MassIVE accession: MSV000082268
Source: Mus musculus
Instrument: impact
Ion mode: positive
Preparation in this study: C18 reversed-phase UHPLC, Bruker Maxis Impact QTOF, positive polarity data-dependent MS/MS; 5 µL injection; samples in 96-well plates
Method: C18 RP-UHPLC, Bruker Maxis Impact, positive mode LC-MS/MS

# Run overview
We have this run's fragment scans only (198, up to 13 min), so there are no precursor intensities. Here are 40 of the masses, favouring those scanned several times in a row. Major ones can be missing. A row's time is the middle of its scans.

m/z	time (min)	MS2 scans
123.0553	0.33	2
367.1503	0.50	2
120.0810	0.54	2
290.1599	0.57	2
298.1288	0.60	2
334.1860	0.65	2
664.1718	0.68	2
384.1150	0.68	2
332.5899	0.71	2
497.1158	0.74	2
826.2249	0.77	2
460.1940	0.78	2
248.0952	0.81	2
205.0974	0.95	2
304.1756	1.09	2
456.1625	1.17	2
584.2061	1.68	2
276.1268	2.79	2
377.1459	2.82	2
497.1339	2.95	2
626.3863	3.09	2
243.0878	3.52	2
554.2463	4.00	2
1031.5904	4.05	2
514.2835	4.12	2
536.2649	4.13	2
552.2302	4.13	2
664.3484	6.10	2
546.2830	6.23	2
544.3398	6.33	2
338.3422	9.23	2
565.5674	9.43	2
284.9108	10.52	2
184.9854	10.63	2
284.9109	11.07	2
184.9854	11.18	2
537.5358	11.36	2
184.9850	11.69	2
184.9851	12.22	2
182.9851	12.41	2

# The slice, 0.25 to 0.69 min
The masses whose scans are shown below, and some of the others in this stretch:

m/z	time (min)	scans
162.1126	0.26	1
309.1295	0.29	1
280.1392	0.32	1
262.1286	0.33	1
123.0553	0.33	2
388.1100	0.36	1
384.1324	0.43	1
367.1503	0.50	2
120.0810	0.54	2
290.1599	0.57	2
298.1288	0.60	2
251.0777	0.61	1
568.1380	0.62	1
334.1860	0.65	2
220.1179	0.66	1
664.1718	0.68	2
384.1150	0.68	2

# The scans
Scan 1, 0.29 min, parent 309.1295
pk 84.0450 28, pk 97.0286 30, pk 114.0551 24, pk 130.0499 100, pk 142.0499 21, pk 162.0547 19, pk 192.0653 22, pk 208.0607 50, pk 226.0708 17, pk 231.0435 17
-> [M+H]+ of C11H20N2O8; best candidate, uncertain: NC(=O)CCC(NCC(=O)C(O)C(O)C(O)CO)C(=O)O.
Annotated peaks: m/z 84.0450 C4H6NO+; m/z 97.0286 C5H5O2+; m/z 114.0551 C5H8NO2+; m/z 130.0499 C5H8NO3+; m/z 142.0499 C6H8NO3+; m/z 162.0547 C9H8NO2+; m/z 192.0653 C10H10NO3+; m/z 208.0607 C10H10NO4+; m/z 226.0708 C10H12NO5+
Candidates for C11H20N2O8 [M+H]+, with the chance of each: NC(=O)CCC(NCC(=O)C(O)C(O)C(O)CO)C(=O)O, p=0.56; none of these, p=0.44

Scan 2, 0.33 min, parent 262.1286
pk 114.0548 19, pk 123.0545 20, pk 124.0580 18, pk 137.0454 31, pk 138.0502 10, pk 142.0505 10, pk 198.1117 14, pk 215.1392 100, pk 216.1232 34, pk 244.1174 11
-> Ion formula probably C11H20NO6+.

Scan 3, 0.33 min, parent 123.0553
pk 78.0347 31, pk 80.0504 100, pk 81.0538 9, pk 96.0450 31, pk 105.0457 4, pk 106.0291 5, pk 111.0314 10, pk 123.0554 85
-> [M+H]+ of C6H6N2O, probably Nicotinamide, NC(=O)c1cccnc1. This scan alone may not settle the call.
Annotated peaks: m/z 78.0347 C5H4N+ (CH3NO lost); m/z 80.0504 C5H6N+ (HNCO lost); m/z 96.0450 C5H6NO+ (HCN lost); m/z 106.0291 C6H4NO+ (NH3 lost); m/z 123.0554 C6H7N2O+ precursor
Candidates for C6H6N2O [M+H]+, with the chance of each: Nicotinamide, NC(=O)c1cccnc1, p=0.85; none of these, p=0.15

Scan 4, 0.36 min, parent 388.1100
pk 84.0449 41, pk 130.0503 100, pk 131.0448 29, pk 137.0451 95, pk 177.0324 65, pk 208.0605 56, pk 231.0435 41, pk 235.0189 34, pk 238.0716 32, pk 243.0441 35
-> By mass alone: 130.0503 C5H8NO3+, 84.0449 C4H6NO+.

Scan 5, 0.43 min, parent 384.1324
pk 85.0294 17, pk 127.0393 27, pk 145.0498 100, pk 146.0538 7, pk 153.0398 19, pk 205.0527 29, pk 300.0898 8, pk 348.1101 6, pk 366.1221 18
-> Mass differences fit H2O to 366.1221. By mass alone: 145.0498 C6H9O4+, 127.0393 C6H7O3+. Ranked ion formulas (unconfirmed): C14H26NO9S+, score 0.39.

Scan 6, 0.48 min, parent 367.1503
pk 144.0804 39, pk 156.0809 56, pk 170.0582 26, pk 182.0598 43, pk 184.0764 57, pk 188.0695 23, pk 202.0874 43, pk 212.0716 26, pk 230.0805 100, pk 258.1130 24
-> The ion at 184.0764 would be the monomer if this is a proton-bound dimer. By mass alone: 156.0809 C11H10N+, 144.0804 C10H10N+.

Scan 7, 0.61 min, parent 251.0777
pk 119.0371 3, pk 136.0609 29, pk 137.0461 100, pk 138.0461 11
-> Likely formula C10H10N4O4 ([M+H]+, ion C10H11N4O4+). This scan alone may not settle the call.
Annotated peaks: m/z 137.0461 C5H5N4O+
Candidates for C10H10N4O4 [M+H]+, with the chance of each: O=c1[nH]cnc2c1ncn2C1OC(CO)=CC1O, p=0.08; O=c1[nH]cnc2c1ncn2C1C=C(O)C(CO)O1 (in silico), p=0.04; none of these, p=0.88

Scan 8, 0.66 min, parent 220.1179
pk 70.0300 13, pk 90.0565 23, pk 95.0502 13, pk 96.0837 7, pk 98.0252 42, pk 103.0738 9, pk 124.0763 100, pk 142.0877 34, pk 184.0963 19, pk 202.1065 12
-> [M+H]+ of C9H17NO5; best candidate, uncertain: pantothenic acid, CC(C)(CO)C(O)C(=O)NCCC(=O)O. This scan alone may not settle the call.
Annotated peaks: m/z 124.0763 C7H10NO+; m/z 184.0963 C9H14NO3+ (2 H2O lost); m/z 202.1065 C9H16NO4+ (H2O lost)
Candidates for C9H17NO5 [M+H]+, with the chance of each: pantothenic acid, CC(C)(CO)C(O)C(=O)NCCC(=O)O, p=0.61; 3-[(3,5-dihydroxy-3-methylpentanoyl)amino]propanoic acid, CC(O)(CCO)CC(=O)NCCC(=O)O, p=0.08; 3-[(2,4-dihydroxy-4-methylpentanoyl)amino]propanoic acid, CC(C)(O)CC(O)C(=O)NCCC(=O)O, p=0.04; 3-[(2,5-dihydroxy-4-methylpentanoyl)amino]propanoic acid, CC(CO)CC(O)C(=O)NCCC(=O)O, p=0.04; none of these, p=0.23

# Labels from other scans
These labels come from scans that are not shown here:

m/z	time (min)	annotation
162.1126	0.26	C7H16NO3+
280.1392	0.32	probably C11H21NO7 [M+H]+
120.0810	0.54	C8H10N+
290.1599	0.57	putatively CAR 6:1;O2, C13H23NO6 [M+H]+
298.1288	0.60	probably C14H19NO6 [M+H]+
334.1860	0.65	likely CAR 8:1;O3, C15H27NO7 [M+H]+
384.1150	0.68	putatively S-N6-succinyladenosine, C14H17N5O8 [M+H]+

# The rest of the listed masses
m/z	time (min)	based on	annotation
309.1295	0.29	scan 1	tentatively NC(=O)CCC(NCC(=O)C(O)C(O)C(O)CO)C(=O)O, C11H20N2O8 [M+H]+
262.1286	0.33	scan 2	tentatively C11H20NO6+
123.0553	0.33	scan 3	likely Nicotinamide, C6H6N2O [M+H]+
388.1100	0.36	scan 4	unassigned
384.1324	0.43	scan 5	unassigned
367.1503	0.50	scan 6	unassigned
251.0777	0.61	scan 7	probably C10H10N4O4 [M+H]+
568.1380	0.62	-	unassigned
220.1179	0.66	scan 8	tentatively pantothenic acid, C9H17NO5 [M+H]+
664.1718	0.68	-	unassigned